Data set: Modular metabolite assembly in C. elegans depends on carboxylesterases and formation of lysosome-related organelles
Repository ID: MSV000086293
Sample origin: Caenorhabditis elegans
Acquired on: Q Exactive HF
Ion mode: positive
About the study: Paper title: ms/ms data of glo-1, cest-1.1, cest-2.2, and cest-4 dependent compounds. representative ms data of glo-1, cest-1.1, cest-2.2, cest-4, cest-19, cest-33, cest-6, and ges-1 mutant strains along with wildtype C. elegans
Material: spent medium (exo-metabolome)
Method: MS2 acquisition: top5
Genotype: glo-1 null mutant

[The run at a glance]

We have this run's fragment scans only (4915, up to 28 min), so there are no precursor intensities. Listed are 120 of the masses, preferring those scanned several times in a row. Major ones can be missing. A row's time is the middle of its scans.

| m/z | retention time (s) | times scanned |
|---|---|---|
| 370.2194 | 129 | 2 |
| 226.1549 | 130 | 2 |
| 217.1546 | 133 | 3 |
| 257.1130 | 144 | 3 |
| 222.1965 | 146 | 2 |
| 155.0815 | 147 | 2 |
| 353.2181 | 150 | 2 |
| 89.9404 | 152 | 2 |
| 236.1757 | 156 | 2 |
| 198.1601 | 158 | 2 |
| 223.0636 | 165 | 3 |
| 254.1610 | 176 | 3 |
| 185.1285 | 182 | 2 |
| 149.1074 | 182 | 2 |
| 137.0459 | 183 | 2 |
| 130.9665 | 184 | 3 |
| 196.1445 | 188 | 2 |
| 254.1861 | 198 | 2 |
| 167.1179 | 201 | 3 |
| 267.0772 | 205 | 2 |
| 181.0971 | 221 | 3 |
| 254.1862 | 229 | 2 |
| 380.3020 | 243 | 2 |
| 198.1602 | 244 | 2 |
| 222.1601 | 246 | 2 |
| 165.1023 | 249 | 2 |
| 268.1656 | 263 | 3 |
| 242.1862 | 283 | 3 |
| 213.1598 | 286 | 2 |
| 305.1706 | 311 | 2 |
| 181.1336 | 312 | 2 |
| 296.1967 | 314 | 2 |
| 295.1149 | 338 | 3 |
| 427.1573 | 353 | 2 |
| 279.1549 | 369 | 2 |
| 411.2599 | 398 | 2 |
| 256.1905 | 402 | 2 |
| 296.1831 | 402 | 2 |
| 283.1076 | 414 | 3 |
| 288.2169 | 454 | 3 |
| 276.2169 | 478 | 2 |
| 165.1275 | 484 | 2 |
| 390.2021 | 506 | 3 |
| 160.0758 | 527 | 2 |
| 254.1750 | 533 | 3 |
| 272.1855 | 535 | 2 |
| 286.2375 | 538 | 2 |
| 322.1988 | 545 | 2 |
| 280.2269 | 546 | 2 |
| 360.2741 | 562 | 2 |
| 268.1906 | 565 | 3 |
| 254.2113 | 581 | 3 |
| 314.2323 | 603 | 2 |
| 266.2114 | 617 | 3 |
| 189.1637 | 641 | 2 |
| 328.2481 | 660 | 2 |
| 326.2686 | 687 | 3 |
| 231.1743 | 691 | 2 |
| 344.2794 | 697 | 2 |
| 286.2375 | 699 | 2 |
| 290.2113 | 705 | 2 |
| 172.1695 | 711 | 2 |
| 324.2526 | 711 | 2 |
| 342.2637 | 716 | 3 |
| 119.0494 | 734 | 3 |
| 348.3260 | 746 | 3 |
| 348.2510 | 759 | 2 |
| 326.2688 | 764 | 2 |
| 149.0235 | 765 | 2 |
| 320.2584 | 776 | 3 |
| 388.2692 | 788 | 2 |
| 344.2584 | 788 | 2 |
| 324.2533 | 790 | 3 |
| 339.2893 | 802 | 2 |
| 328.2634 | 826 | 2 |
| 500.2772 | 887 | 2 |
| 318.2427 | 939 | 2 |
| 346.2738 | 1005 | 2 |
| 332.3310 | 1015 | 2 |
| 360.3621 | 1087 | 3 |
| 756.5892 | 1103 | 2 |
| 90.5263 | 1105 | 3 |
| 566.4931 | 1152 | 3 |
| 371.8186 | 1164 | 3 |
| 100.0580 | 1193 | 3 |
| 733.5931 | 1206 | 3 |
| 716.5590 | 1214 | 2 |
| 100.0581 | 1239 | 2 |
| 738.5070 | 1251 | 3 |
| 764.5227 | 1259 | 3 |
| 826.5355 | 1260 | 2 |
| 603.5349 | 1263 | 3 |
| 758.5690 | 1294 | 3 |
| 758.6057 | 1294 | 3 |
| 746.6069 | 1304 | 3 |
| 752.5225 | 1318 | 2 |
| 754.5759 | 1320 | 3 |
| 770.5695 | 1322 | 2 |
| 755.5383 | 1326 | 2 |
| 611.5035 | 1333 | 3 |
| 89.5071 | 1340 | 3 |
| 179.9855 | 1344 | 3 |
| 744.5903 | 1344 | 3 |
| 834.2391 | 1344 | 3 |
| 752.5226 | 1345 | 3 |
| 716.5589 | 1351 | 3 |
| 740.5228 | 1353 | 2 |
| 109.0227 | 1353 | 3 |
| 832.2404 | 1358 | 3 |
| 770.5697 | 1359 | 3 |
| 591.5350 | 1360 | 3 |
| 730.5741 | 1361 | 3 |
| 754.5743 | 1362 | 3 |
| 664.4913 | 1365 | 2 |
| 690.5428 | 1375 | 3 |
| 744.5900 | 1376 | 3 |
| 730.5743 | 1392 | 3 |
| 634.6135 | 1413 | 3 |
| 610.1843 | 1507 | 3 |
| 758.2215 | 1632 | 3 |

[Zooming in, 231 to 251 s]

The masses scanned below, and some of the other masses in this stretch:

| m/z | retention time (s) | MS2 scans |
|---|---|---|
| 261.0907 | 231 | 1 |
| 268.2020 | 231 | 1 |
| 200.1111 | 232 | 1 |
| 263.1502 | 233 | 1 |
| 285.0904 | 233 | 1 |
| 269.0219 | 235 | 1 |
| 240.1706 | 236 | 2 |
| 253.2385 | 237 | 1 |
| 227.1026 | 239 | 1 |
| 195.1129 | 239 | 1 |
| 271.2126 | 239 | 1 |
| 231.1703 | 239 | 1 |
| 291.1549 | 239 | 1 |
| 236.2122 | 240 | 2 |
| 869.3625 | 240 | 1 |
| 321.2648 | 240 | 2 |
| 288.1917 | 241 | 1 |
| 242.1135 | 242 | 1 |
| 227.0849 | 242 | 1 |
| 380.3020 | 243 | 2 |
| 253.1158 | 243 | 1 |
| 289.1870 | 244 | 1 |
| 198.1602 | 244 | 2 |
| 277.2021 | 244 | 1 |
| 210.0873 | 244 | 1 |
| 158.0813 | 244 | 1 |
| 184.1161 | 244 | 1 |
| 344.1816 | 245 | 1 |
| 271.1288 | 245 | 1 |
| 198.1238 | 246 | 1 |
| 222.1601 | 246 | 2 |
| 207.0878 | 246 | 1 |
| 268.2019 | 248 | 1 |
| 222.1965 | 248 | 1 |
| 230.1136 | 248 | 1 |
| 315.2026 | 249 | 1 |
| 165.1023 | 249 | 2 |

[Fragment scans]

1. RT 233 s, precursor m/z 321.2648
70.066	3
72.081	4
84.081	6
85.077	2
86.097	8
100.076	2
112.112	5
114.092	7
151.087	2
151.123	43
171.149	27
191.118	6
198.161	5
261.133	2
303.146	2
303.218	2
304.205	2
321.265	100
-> Best ion formula, uncertain: C18H33N4O+. Another ion of the same compound would help confirm this. Estimated probability 0.82.
Peaks:
  321.265 precursor
  198.161 C10H20N3O+
  191.118 C11H15N2O+
  171.149 C9H19N2O+
  151.123 C9H15N2+
  151.087 C8H11N2O+
  114.092 C6H12NO+
  112.112 C7H14N+
  100.076 C5H10NO+
  86.097 C5H12N+
  85.077 C4H9N2+
  84.081 C5H10N+
  72.081 C4H10N+
  70.066 C4H8N+

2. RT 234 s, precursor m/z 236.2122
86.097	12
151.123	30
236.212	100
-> Ion formula C14H26N3+; adduct and structure open. Estimated probability 0.99.
Peaks:
  236.212 precursor
  151.123 C9H15N2+ (loss of C5H11N)
  86.097 C5H12N+

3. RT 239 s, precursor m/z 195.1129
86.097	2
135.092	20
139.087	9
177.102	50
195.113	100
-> Ion C10H15N2O2+, likely [M+H]+ of C10H14N2O2; structure open. Estimated probability 0.95.
Peaks:
  195.113 precursor
  177.102 C10H13N2O+ (loss of H2O)
  139.087 C7H11N2O+ (loss of C3H4O)
  135.092 C8H11N2+ (loss of C2H4O2)
  86.097 C5H12N+
Structure candidates for C10H14N2O2 [M+H]+, most likely first:
  3-(4,5,6,7-tetrahydro-1H-indazol-3-yl)propanoic acid, O=C(O)CCc1n[nH]c2c1CCCC2 (29%)
  3-(4,5,6,7-tetrahydro-1H-benzimidazol-2-yl)propanoic acid, O=C(O)CCc1nc2c([nH]1)CCCC2 (28%)
  O=C(O)CCc1cn2c(n1)CCCC2 (3%)
  other (40%)

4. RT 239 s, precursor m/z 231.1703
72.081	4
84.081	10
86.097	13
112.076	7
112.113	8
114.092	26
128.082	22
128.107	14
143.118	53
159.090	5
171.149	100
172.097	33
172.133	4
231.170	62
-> Ion C11H23N2O3+, likely [M+H]+ of C11H22N2O3; structure open. Estimated probability 0.85.
Peaks:
  231.170 precursor
  172.133 C9H18NO2+ (loss of C2H5NO)
  172.097 C8H14NO3+ (loss of C3H9N)
  171.149 C9H19N2O+ (loss of C2H4O2)
  143.118 C7H15N2O+ (loss of C4H8O2)
  128.107 C7H14NO+
  114.092 C6H12NO+
  112.113 C7H14N+
  112.076 C6H10NO+
  86.097 C5H12N+
  84.081 C5H10N+
  72.081 C4H10N+

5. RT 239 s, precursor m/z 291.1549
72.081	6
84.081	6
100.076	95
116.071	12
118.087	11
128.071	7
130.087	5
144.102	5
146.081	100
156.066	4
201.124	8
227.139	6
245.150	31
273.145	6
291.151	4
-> Ion formula C12H23N2O6+; adduct and structure open. Estimated probability 1.00. Class: Carboxylic acids and derivatives.
Peaks:
  273.145 C12H21N2O5+ (loss of H2O)
  245.150 C11H21N2O4+ (loss of CH2O2)
  227.139 C11H19N2O3+ (loss of CH2O2 + H2O)
  201.124 C9H17N2O3+ (loss of C3H6O3)
  156.066 C7H10NO3+
  146.081 C6H12NO3+
  144.102 C7H14NO2+
  130.087 C6H12NO2+
  128.071 C6H10NO2+
  118.087 C5H12NO2+
  116.071 C5H10NO2+
  100.076 C5H10NO+
  84.081 C5H10N+
  72.081 C4H10N+

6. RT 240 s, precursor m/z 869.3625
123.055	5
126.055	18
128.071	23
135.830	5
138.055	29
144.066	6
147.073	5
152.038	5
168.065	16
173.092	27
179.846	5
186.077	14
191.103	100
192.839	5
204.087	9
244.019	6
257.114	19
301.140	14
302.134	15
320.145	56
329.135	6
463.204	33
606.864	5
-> Ion C34H57N6O20+, likely [M+H]+ of C34H56N6O20; structure open. Estimated probability 0.92. Class: Saccharolipids.
Peaks:
  329.135 C26H17+
  320.145 C24H18N+
  301.140 C13H21N2O6+
  257.114 C11H17N2O5+
  204.087 C8H14NO5+
  191.103 C7H15N2O4+
  186.077 C8H12NO4+
  173.092 C7H13N2O3+
  168.065 C8H10NO3+
  144.066 C6H10NO3+
  138.055 C7H8NO2+
  128.071 C6H10NO2+
  126.055 C6H8NO2+
  123.055 C6H7N2O+
Structure candidates for C34H56N6O20 [M+H]+, most likely first:
  (NAG)(NAM)-Aem, CC(=O)NC1C(OC2C(CO)OC(O)C(NC(C)=O)C2OC(C)C(=O)NC(C)C(=O)NC(CCC(=O)NC(CCCC(N)C(=O)O)C(=O)O)C(=O)O)OC(CO)C(O)C1O (10%)
  CC(=O)NC1C(OC2C(CO)OC(O)C(NC(C)=O)C2OC(C)C(=O)NC(C)C(=O)NC(CCC(=O)O)C(=O)NC(CCCC(N)C(=O)O)C(=O)O)OC(CO)C(O)C1O (3%)
  other (87%)

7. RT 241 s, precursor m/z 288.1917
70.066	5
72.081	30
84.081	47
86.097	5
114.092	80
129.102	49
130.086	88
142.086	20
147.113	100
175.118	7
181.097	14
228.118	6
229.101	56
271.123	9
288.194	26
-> Ion C13H26N3O4+, likely [M+H]+ of C13H25N3O4; structure open. Estimated probability 0.94. Class: Carboxylic acids and derivatives.
Peaks:
  288.194 precursor
  147.113 C6H15N2O2+
  142.086 C7H12NO2+
  130.086 C6H12NO2+
  129.102 C6H13N2O+
  114.092 C6H12NO+
  86.097 C5H12N+
  84.081 C5H10N+
  72.081 C4H10N+
  70.066 C4H8N+

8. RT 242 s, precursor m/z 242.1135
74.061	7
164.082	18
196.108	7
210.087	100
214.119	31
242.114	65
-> Ion formula C10H16N3O4+; adduct and structure open. Estimated probability 1.00.
Peaks:
  242.114 precursor
  214.119 C9H16N3O3+ (loss of CO)
  210.087 C9H12N3O3+ (loss of CH4O)
  196.108 C9H14N3O2+ (loss of CH2O2)
  164.082 C8H10N3O+ (loss of C2H6O3)
  74.061 C3H8NO+

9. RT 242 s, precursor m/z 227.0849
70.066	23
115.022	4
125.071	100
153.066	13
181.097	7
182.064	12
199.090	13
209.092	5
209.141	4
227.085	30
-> Best ion formula, uncertain: C10H15N2O2S+. Estimated probability 0.69.
Peaks:
  227.085 precursor
  199.090 C9H15N2OS+ (loss of CO)
  182.064 C9H12NOS+ (loss of CH3NO)
  181.097 C9H13N2O2+ (loss of CH2S)
  153.066 C7H9N2O2+ (loss of C3H6S)
  125.071 C6H9N2O+
  115.022 C5H7OS+
  70.066 C4H8N+

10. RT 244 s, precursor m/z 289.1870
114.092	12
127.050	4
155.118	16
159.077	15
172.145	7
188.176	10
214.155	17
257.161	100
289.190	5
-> Ion C12H25N4O4+, likely [M+H]+ of C12H24N4O4; structure open.

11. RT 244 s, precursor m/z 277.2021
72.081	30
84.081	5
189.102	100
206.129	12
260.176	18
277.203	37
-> Ion C15H25N4O+, likely [M+H]+ of C15H24N4O; structure open. Estimated probability 0.71.
Peaks:
  277.203 precursor
  260.176 C15H22N3O+ (loss of NH3)
  206.129 C11H16N3O+ (loss of C4H9N)
  189.102 C11H13N2O+ (loss of C4H12N2)
  84.081 C5H10N+
  72.081 C4H10N+

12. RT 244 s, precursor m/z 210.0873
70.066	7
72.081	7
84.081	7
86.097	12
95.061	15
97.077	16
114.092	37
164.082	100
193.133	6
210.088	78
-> Ion formula C9H12N3O3+; adduct and structure open. Estimated probability 0.99.
Peaks:
  210.088 precursor
  164.082 C8H10N3O+ (loss of CH2O2)
  114.092 C6H12NO+ (loss of C3N2O2)
  97.077 C5H9N2+
  95.061 C5H7N2+
  84.081 C5H10N+
  70.066 C4H8N+

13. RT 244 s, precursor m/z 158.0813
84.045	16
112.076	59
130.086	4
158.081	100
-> Ion formula C7H12NO3+; adduct and structure open. Estimated probability 1.00. Class: Carboxylic acids and derivatives.
Peaks:
  158.081 precursor
  130.086 C6H12NO2+ (loss of CO)
  112.076 C6H10NO+ (loss of CH2O2)
  84.045 C4H6NO+ (loss of C3H6O2)
Structure candidates, most likely first:
  2-(ethylamino)pentanedioic acid, CCNC(CCC(=O)O)C(=O)O as [M+H-H2O]+ (10%)
  1-ethyl-5-oxopyrrolidine-2-carboxylic acid, CCN1C(=O)CCC1C(=O)O as [M+H]+ (6%)
  other (84%)

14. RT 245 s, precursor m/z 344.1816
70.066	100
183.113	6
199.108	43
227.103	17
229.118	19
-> [M+H]+ of C15H25N3O6; probably Pro-Glu-Val, CC(C)C(NC(=O)C(CCC(=O)O)NC(=O)C1CCCN1)C(=O)O or a near isomer. Estimated probability 0.77. Class: Carboxylic acids and derivatives.
Peaks:
  229.118 C10H17N2O4+
  227.103 C10H15N2O4+
  199.108 C9H15N2O3+
  183.113 C9H15N2O2+
  70.066 C4H8N+

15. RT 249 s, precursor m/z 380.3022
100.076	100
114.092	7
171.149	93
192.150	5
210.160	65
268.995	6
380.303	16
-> Low-mass fragments fit 114.092 C6H12NO+, 100.076 C5H10NO+.

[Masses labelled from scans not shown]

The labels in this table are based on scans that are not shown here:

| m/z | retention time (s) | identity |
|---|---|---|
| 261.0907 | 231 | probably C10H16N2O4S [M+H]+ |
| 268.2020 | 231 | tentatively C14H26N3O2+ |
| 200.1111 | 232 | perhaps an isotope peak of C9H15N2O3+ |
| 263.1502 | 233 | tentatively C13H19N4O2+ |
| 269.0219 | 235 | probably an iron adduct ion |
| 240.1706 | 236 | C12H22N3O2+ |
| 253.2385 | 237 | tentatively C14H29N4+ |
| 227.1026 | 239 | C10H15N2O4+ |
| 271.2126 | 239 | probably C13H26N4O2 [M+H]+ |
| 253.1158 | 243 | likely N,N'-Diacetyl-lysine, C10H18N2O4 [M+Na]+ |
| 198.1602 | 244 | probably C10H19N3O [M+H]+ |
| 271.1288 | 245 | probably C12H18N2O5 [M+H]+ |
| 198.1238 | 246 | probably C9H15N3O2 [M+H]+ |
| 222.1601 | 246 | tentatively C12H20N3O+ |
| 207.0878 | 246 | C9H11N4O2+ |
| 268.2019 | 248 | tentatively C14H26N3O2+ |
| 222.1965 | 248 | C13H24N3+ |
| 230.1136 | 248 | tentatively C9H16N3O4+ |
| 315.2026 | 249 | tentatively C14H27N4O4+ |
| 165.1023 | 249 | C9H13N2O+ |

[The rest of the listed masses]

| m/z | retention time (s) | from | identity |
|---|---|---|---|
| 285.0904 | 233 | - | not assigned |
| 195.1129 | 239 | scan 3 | probably C10H14N2O2 [M+H]+ |
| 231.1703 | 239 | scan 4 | probably C11H22N2O3 [M+H]+ |
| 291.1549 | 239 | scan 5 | C12H23N2O6+ |
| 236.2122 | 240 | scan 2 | C14H26N3+ |
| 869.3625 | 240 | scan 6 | probably C34H56N6O20 [M+H]+ |
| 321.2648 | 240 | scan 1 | tentatively C18H33N4O+ |
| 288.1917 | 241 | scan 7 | probably C13H25N3O4 [M+H]+ |
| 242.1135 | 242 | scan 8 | C10H16N3O4+ |
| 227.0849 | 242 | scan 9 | tentatively C10H15N2O2S+ |
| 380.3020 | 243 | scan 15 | not assigned |
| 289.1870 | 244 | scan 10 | probably C12H24N4O4 [M+H]+ |
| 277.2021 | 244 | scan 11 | probably C15H24N4O [M+H]+ |
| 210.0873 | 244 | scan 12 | C9H12N3O3+ |
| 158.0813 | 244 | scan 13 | C7H12NO3+ |
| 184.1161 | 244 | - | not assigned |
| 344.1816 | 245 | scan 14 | likely Pro-Glu-Val or an isomer, C15H25N3O6 [M+H]+ |